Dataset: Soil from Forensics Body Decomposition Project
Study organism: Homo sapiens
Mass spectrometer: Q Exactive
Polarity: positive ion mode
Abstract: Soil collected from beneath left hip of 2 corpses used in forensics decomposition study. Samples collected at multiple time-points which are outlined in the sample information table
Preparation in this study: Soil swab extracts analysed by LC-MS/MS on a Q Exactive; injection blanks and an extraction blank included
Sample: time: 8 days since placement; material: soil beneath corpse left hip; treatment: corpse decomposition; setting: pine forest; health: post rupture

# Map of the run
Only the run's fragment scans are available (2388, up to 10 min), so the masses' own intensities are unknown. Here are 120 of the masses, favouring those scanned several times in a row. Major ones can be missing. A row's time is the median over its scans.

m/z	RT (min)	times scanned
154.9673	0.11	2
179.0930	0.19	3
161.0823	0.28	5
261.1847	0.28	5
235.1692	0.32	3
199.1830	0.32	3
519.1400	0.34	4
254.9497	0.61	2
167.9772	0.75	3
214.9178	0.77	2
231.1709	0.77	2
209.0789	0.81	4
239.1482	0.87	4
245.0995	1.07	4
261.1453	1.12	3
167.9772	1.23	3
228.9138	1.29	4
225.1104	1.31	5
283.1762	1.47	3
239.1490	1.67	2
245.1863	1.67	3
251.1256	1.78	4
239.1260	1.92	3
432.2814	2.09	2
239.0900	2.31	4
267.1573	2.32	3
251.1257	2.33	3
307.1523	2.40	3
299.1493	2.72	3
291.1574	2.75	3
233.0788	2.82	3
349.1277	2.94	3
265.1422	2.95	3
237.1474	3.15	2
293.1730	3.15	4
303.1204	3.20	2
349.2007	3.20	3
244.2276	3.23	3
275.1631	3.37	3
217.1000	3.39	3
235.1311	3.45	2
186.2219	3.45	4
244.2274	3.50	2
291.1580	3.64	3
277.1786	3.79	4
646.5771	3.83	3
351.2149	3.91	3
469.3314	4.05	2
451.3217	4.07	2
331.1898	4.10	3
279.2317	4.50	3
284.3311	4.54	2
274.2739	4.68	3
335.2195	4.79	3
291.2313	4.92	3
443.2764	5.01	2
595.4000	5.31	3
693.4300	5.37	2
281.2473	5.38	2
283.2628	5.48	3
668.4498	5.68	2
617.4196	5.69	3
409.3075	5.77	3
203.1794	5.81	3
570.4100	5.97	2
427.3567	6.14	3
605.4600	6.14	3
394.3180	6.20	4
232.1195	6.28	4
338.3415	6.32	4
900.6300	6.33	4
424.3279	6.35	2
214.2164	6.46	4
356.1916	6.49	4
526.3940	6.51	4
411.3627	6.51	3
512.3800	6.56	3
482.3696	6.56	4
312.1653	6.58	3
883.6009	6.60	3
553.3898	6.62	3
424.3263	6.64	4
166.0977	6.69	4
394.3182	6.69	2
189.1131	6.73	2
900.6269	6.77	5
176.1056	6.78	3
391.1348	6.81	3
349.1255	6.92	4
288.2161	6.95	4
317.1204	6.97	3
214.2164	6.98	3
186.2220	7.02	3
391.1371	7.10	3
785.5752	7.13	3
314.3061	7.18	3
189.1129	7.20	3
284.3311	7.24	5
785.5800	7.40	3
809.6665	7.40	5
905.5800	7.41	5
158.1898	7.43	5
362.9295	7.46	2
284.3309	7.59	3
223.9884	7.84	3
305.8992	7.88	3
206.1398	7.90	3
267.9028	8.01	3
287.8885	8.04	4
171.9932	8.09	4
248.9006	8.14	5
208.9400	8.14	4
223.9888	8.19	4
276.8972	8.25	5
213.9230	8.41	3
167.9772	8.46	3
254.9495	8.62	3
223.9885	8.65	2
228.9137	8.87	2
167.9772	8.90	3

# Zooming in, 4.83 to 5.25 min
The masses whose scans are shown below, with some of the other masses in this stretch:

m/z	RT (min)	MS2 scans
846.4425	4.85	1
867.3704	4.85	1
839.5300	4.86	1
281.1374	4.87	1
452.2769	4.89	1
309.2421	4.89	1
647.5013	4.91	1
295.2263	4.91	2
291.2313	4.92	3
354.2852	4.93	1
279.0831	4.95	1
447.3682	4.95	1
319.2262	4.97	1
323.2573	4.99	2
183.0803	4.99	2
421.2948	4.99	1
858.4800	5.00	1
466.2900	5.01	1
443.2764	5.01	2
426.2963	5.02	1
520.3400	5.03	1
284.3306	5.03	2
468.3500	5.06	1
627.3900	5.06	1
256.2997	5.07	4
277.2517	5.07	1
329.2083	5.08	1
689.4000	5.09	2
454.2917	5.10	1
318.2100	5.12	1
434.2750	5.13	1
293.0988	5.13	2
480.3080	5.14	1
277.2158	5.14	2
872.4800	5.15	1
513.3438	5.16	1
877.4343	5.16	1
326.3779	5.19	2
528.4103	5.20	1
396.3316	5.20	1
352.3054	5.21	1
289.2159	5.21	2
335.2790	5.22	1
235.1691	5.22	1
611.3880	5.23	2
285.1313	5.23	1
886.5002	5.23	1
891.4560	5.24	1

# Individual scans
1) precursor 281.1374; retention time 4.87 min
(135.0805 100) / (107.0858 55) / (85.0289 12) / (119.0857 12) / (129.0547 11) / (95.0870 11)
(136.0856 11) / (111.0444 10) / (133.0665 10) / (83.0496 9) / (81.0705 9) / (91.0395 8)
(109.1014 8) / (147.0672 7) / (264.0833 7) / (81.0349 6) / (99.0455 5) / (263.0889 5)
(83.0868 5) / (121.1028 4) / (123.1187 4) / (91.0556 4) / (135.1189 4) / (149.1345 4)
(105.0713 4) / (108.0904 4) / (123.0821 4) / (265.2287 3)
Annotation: Ion formula C15H21O5+; adduct and structure open.
Peak assignments:
81.0705 = C6H9+
83.0496 = C5H7O+ (loss of C10H14O4)
85.0289 = C4H5O2+ (loss of C11H16O3)
91.0395 = C3H7O3+ (loss of C12H14O2)
107.0858 = C8H11+ (loss of C7H10O5)
109.1014 = C8H13+ (loss of C7H8O5)
111.0444 = C6H7O2+ (loss of C9H14O3)
119.0857 = C9H11+ (loss of C6H10O5)
129.0547 = C6H9O3+ (loss of C9H12O2)
135.0805 = C9H11O+ (loss of C6H10O4)
Structure candidates for C15H22O6 [M+H-H2O]+, most likely first:
Cc1ccc(C2OC(CO)C(O)C(C(O)CO)O2)cc1C 9%
Cc1ccc(C2OCC(O)C(C(O)C(O)CO)O2)c(C)c1 5%
not listed 86%

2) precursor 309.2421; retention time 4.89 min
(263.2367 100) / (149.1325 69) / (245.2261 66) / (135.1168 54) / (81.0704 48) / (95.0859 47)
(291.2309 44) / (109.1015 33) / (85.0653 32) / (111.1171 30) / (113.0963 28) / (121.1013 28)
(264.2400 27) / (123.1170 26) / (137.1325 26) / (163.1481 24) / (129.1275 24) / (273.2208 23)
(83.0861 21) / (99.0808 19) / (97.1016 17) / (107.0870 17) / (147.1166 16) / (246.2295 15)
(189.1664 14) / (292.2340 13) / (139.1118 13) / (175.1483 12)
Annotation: Ion formula C19H33O3+; adduct and structure open.
Peak assignments:
81.0704 = C6H9+
83.0861 = C6H11+
85.0653 = C5H9O+
95.0859 = C7H11+
97.1016 = C7H13+
99.0808 = C6H11O+
109.1015 = C8H13+
111.1171 = C8H15+ (loss of C11H18O3)
113.0963 = C7H13O+ (loss of C12H20O2)
123.1170 = C9H15+ (loss of C10H18O3)
129.1275 = C8H17O+ (loss of C11H16O2)
135.1168 = C10H15+ (loss of C9H18O3)
137.1325 = C10H17+ (loss of C9H16O3)
139.1118 = C9H15O+ (loss of C10H18O2)
147.1166 = C11H15+ (loss of C8H18O3)
149.1325 = C11H17+ (loss of C8H16O3)
163.1481 = C12H19+ (loss of C7H14O3)
175.1483 = C13H19+ (loss of C6H14O3)
245.2261 = C18H29+ (loss of CH2O2 + H2O)
263.2367 = C18H31O+ (loss of CH2O2)
273.2208 = C19H29O+ (loss of 2 H2O)

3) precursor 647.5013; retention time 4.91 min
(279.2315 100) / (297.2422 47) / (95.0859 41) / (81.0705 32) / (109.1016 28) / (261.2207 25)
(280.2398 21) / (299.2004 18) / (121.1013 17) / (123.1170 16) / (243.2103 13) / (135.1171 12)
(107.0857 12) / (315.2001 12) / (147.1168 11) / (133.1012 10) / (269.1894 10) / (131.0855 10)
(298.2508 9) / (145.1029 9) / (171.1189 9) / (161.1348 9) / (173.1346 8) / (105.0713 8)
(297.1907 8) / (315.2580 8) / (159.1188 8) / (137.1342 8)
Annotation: By mass alone: 147.1168 C11H15+, 135.1171 C10H15+, 133.1012 C10H13+, 131.0855 C10H11+, 123.1170 C9H15+, 109.1016 C8H13+, 107.0857 C8H11+, 95.0859 C7H11+, 81.0705 C6H9+. Candidate ion formulas, none certain: C38H67N2O6+ 0.10; C43H67O4+ 0.10. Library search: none.

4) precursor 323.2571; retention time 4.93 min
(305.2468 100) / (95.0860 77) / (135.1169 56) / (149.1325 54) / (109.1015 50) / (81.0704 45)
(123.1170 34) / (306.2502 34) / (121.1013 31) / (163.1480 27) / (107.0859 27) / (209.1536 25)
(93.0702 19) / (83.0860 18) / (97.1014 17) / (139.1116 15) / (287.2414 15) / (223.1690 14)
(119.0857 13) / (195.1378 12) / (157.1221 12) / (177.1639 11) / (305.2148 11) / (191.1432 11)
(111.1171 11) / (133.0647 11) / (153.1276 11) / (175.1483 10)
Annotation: C20H35O3+; most likely C20H34O3 as [M+H]+. No structure assigned.
Peak assignments:
81.0704 = C6H9+
83.0860 = C6H11+
93.0702 = C7H9+
95.0860 = C7H11+
97.1014 = C7H13+
107.0859 = C8H11+
109.1015 = C8H13+
111.1171 = C8H15+
119.0857 = C9H11+
123.1170 = C9H15+
133.0647 = C9H9O+
135.1169 = C10H15+ (loss of C10H20O3)
139.1116 = C9H15O+ (loss of C11H20O2)
149.1325 = C11H17+ (loss of C9H18O3)
153.1276 = C10H17O+ (loss of C10H18O2)
157.1221 = C9H17O2+ (loss of C11H18O)
163.1480 = C12H19+ (loss of C8H16O3)
175.1483 = C13H19+ (loss of C7H16O3)
177.1639 = C13H21+ (loss of C7H14O3)
191.1432 = C13H19O+ (loss of C7H16O2)
195.1378 = C12H19O2+ (loss of C8H16O)
209.1536 = C13H21O2+ (loss of C7H14O)
223.1690 = C14H23O2+ (loss of C6H12O)
305.2468 = C20H33O2+ (loss of H2O)

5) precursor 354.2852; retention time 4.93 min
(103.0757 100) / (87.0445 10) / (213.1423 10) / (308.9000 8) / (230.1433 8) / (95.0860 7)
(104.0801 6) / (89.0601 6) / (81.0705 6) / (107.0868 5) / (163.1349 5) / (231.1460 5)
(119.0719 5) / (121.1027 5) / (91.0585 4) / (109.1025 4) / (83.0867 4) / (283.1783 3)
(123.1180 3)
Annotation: By mass alone: 103.0757 C5H11O2+, 95.0860 C7H11+, 89.0601 C4H9O2+, 87.0445 C4H7O2+, 81.0705 C6H9+. Formula: undetermined. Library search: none.

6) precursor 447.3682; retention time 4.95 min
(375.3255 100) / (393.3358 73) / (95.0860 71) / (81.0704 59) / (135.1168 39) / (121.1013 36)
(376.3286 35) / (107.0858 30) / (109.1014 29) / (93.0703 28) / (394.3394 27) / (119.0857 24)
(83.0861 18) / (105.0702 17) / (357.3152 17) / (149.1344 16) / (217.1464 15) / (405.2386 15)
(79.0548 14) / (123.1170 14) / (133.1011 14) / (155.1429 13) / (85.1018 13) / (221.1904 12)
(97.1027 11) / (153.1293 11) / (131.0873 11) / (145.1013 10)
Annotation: C25H51O6+; most likely C25H50O6 as [M+H]+. No structure assigned.
Peak assignments:
79.0548 = C6H7+
81.0704 = C6H9+
83.0861 = C6H11+
85.1018 = C6H13+
93.0703 = C7H9+
95.0860 = C7H11+
105.0702 = C8H9+
107.0858 = C8H11+
109.1014 = C8H13+
119.0857 = C9H11+
123.1170 = C9H15+
133.1011 = C10H13+
135.1168 = C10H15+
145.1013 = C11H13+
155.1429 = C10H19O+
221.1904 = C15H25O+
357.3152 = C25H41O+
375.3255 = C25H43O2+
393.3358 = C25H45O3+ (loss of 3 H2O)

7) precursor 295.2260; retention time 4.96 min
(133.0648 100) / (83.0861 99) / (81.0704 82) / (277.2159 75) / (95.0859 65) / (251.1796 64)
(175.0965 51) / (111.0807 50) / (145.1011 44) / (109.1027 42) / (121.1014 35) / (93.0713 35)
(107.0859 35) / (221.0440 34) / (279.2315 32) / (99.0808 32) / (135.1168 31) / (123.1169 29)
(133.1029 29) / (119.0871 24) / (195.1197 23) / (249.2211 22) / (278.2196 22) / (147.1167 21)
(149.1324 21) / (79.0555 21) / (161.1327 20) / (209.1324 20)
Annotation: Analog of 8-[3-oxo-2-[(E)-pent-2-enyl]cyclopenten-1-yl]octanoic acid (CCC=CCC1=C(CCCCCCCC(=O)O)CCC1=O); mass difference +2.0157, +H2. 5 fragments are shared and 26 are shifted. Ion C18H31O3+, neutral C18H30O3. Treat the relationship as a lead only.
Peak assignments:
81.0704 = C6H9+
83.0861 = C6H11+
95.0859 = C7H11+
99.0808 = C6H11O+ (loss of C12H20O2)
107.0859 = C8H11+ (loss of C10H20O3)
111.0807 = C7H11O+ (loss of C11H20O2)
123.1169 = C9H15+ (loss of C9H16O3)
133.0648 = C9H9O+
135.1168 = C10H15+ (loss of C8H16O3)
145.1011 = C11H13+
147.1167 = C11H15+ (loss of C7H16O3)
149.1324 = C11H17+ (loss of C7H14O3)
161.1327 = C12H17+ (loss of C6H14O3)
249.2211 = C17H29O+ (loss of CH2O2)
277.2159 = C18H29O2+ (loss of H2O)

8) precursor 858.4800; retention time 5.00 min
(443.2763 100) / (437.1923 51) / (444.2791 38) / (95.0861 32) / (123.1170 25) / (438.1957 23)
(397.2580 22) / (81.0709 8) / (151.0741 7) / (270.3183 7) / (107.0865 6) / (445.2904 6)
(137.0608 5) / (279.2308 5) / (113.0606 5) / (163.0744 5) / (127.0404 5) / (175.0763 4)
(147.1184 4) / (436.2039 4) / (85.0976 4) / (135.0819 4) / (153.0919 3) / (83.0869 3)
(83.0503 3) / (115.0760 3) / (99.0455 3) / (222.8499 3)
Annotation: By mass alone: 137.0608 C8H9O2+, 123.1170 C9H15+, 113.0606 C6H9O2+, 107.0865 C8H11+, 95.0861 C7H11+. Formula: undetermined. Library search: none.

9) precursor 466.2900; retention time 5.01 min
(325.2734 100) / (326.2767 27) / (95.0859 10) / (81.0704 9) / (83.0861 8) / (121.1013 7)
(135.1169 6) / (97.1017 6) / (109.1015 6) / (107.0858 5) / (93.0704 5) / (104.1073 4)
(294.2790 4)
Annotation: LPE 17:1, C22H44NO7P, [M+H]+; lysophosphatidylethanolamine by its class-specific fragments.
Peak assignments:
81.0704 = C6H9+
83.0861 = C6H11+
93.0704 = C7H9+
95.0859 = C7H11+
97.1017 = C7H13+
107.0858 = C8H11+
109.1015 = C8H13+
135.1169 = C10H15+
325.2734 = C20H37O3+ (loss of C2H8NO4P)

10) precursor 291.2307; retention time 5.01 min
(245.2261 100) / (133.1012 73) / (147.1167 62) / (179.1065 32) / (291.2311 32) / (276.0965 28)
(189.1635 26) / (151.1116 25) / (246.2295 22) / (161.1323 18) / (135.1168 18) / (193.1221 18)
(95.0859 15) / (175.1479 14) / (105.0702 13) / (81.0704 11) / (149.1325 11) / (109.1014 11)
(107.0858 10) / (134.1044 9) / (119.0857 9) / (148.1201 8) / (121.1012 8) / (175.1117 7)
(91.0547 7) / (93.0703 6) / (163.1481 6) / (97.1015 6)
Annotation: Ion formula C19H31O2+; adduct and structure open.
Peak assignments:
81.0704 = C6H9+
91.0547 = C7H7+
93.0703 = C7H9+ (loss of C12H22O2)
95.0859 = C7H11+ (loss of C12H20O2)
97.1015 = C7H13+ (loss of C12H18O2)
105.0702 = C8H9+ (loss of C11H22O2)
107.0858 = C8H11+ (loss of C11H20O2)
109.1014 = C8H13+ (loss of C11H18O2)
119.0857 = C9H11+ (loss of C10H20O2)
133.1012 = C10H13+ (loss of C9H18O2)
135.1168 = C10H15+ (loss of C9H16O2)
147.1167 = C11H15+ (loss of C8H16O2)
149.1325 = C11H17+ (loss of C8H14O2)
151.1116 = C10H15O+ (loss of C9H16O)
161.1323 = C12H17+ (loss of C7H14O2)
163.1481 = C12H19+ (loss of C7H12O2)
175.1117 = C12H15O+ (loss of C7H16O)
175.1479 = C13H19+ (loss of C6H12O2)
179.1065 = C11H15O2+ (loss of C8H16)
189.1635 = C14H21+ (loss of C5H10O2)
193.1221 = C12H17O2+ (loss of C7H14)
245.2261 = C18H29+ (loss of CH2O2)
291.2311 = C19H31O2+ (precursor)

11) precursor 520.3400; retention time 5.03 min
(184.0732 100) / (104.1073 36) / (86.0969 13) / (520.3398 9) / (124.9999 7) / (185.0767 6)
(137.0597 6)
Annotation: [M+H]+ of LPC 18:2, C26H50NO7P (rule-based lipid annotation).
Peak assignments:
86.0969 = C5H12N+
104.1073 = C5H14NO+
124.9999 = C2H6O4P+
137.0597 = C8H9O2+
184.0732 = C5H15NO4P+
520.3398 = C26H51NO7P+ (precursor)

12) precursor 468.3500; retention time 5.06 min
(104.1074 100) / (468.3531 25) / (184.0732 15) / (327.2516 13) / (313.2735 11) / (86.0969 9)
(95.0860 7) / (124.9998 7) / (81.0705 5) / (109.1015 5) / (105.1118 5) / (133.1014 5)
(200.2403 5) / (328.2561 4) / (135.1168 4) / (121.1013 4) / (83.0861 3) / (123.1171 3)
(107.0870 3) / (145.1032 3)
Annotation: By mass alone: 109.1015 C8H13+, 104.1074 C5H14NO+, 95.0860 C7H11+, 86.0969 C5H12N+, 81.0705 C6H9+. Often a marker: 104.1074 (choline); isomers are possible. Formula: undetermined. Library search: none.

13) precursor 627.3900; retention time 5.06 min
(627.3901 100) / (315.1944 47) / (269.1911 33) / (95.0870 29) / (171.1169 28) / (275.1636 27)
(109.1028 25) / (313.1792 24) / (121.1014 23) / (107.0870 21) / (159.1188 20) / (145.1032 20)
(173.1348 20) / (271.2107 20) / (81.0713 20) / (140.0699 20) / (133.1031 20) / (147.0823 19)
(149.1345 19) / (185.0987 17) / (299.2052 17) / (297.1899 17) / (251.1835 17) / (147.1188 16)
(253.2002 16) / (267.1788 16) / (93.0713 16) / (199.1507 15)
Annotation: By mass alone: 171.1169 C13H15+. Formula: undetermined. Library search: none.

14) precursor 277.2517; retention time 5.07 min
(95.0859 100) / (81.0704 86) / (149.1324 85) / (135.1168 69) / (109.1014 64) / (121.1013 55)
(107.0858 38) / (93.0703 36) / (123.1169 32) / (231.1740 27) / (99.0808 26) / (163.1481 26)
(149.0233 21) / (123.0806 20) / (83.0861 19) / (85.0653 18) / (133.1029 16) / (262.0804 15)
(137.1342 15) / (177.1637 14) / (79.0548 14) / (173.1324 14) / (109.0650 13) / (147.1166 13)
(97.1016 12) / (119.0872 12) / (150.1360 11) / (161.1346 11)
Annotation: Ion formula C19H33O+; adduct and structure open.
Peak assignments:
79.0548 = C6H7+ (loss of C13H26O)
81.0704 = C6H9+ (loss of C13H24O)
83.0861 = C6H11+ (loss of C13H22O)
85.0653 = C5H9O+ (loss of C14H24)
93.0703 = C7H9+ (loss of C12H24O)
95.0859 = C7H11+ (loss of C12H22O)
97.1016 = C7H13+ (loss of C12H20O)
99.0808 = C6H11O+ (loss of C13H22)
107.0858 = C8H11+ (loss of C11H22O)
109.0650 = C7H9O+ (loss of C12H24)
109.1014 = C8H13+ (loss of C11H20O)
123.0806 = C8H11O+ (loss of C11H22)
123.1169 = C9H15+ (loss of C10H18O)
135.1168 = C10H15+ (loss of C9H18O)
147.1166 = C11H15+ (loss of C8H18O)
149.1324 = C11H17+ (loss of C8H16O)
163.1481 = C12H19+ (loss of C7H14O)
177.1637 = C13H21+ (loss of C6H12O)
Structure candidates, most likely first:
CCCCCC(O)C=CC=CCCCCCCCC(C)=O as [M+H-H2O]+ (in silico) 12%
5alpha-Androstan-3beta-ol, CC12CCCC1C1CCC3CC(O)CCC3(C)C1CC2 as [M+H]+ 3%
not listed 85%

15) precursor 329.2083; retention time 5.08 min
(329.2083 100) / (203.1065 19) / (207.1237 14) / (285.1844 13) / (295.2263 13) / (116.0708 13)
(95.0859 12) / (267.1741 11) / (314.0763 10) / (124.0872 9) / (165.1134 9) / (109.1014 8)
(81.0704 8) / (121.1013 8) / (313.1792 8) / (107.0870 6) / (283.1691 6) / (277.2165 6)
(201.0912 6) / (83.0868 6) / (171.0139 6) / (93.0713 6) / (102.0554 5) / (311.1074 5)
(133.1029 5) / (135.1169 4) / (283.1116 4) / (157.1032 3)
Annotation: Tentative composition C19H30NaO3+. This ion alone may not settle the call.

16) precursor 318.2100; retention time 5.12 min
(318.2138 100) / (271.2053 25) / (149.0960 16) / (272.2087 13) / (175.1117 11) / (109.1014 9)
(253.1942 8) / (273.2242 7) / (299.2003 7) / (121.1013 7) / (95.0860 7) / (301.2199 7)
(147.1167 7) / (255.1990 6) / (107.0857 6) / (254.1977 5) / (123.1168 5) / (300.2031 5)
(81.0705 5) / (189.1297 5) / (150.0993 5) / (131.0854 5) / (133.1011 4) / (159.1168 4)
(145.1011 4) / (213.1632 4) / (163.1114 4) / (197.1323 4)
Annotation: By mass alone: 123.1168 C9H15+, 109.1014 C8H13+, 107.0857 C8H11+, 95.0860 C7H11+, 81.0705 C6H9+. Formula: undetermined. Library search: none.

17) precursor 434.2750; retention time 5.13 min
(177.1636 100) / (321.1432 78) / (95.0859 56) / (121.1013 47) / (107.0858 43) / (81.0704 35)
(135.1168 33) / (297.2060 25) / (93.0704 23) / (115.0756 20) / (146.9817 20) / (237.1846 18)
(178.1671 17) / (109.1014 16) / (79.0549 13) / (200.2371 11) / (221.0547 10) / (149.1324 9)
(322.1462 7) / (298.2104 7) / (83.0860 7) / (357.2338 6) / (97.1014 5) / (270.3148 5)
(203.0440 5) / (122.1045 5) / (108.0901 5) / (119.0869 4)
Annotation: Ion formula C21H40NO8+; adduct and structure open. Class: Carboxylic acids and derivatives.
Peak assignments:
79.0549 = C6H7+
81.0704 = C6H9+
83.0860 = C6H11+
93.0704 = C7H9+
95.0859 = C7H11+
97.1014 = C7H13+
107.0858 = C8H11+
109.1014 = C8H13+
115.0756 = C6H11O2+
135.1168 = C10H15+
149.1324 = C11H17+
177.1636 = C13H21+
200.2371 = C13H30N+
237.1846 = C15H25O2+ (loss of C6H15NO6)
297.2060 = C17H29O4+ (loss of C4H11NO4)

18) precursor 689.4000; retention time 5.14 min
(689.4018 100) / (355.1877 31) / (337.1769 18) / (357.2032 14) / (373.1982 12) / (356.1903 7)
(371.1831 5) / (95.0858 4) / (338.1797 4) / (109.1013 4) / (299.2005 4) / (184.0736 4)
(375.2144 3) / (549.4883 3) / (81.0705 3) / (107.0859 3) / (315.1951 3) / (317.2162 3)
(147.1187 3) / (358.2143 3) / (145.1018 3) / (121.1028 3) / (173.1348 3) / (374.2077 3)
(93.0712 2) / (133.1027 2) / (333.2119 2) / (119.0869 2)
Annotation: Tentative composition C40H58NaO8+. This ion alone may not settle the call.
Peak assignments:
81.0705 = C6H9+
95.0858 = C7H11+
107.0859 = C8H11+
109.1013 = C8H13+
145.1018 = C11H13+
299.2005 = C20H27O2+
337.1769 = C20H26NaO3+
355.1877 = C20H28NaO4+
357.2032 = C20H30NaO4+
371.1831 = C20H28NaO5+
373.1982 = C20H30NaO5+
375.2144 = C20H32NaO5+
689.4018 = C40H58NaO8+ (precursor)

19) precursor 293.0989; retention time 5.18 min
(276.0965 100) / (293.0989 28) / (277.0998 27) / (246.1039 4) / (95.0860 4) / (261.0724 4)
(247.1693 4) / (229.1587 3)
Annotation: Candidate ion formulas, none certain: C19H17OS+ 0.14; C11H21N2O3S2+ 0.13. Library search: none.

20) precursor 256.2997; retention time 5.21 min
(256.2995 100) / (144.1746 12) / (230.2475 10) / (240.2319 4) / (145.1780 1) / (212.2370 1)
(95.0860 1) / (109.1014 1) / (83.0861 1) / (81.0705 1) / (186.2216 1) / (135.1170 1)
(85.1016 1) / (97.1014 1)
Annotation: Ion formula C17H38N+; adduct and structure open.

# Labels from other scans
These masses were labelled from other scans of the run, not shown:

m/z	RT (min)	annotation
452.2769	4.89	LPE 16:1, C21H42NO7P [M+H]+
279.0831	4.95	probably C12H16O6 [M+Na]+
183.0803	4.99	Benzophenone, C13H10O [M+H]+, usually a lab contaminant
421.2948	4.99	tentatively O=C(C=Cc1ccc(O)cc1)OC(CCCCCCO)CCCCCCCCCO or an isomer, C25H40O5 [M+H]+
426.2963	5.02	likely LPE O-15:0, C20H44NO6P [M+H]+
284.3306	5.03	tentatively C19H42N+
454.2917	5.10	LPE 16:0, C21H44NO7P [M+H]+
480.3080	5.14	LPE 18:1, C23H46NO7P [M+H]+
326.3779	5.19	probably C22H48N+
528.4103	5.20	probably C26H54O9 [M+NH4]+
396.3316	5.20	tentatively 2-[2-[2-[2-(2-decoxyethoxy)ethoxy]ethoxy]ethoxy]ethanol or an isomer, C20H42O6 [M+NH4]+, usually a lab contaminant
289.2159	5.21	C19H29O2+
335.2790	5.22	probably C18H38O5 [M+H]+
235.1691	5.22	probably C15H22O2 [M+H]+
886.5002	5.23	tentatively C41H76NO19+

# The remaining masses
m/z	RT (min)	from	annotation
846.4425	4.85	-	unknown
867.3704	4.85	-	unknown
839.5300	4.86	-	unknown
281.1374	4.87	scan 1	C15H21O5+
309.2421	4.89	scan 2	C19H33O3+
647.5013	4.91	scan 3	unknown
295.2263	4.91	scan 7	C18H31O3+
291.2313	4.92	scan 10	C19H31O2+
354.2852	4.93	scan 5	unknown
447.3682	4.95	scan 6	probably C25H50O6 [M+H]+
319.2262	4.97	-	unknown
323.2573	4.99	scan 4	probably C20H34O3 [M+H]+
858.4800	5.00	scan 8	unknown
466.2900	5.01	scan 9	LPE 17:1, C22H44NO7P [M+H]+
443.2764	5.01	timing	probably [M+Na]+ of the molecule that gives 421.2948 (tentatively O=C(C=Cc1ccc(O)cc1)OC(CCCCCCO)CCCCCCCCCO or an isomer)
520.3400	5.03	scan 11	LPC 18:2, C26H50NO7P [M+H]+
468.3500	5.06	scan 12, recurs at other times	unknown (perhaps background, or a peak's tail)
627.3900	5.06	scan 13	unknown
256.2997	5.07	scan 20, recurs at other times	probably C17H38N+ (perhaps background, or a peak's tail)
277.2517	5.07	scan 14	C19H33O+
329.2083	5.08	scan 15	tentatively C19H30NaO3+
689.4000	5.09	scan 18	tentatively C40H58NaO8+
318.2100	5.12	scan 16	unknown
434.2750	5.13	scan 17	C21H40NO8+
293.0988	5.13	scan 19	unknown
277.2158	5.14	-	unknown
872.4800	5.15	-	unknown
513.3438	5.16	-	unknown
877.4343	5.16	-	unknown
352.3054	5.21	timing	probably [M+NH4]+ of the molecule that gives 335.2790 (C18H38O5)
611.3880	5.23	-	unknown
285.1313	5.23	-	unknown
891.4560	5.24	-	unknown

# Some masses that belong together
- At 4.99 min, 2 masses probably come from one molecule, tentatively O=C(C=Cc1ccc(O)cc1)OC(CCCCCCO)CCCCCCCCCO or an isomer (C25H40O5): 421.2948 [M+H]+ and 443.2764 [M+Na]+.
- At 5.22 min, 2 masses probably come from one molecule, C18H38O5: 335.2790 [M+H]+ and 352.3054 [M+NH4]+.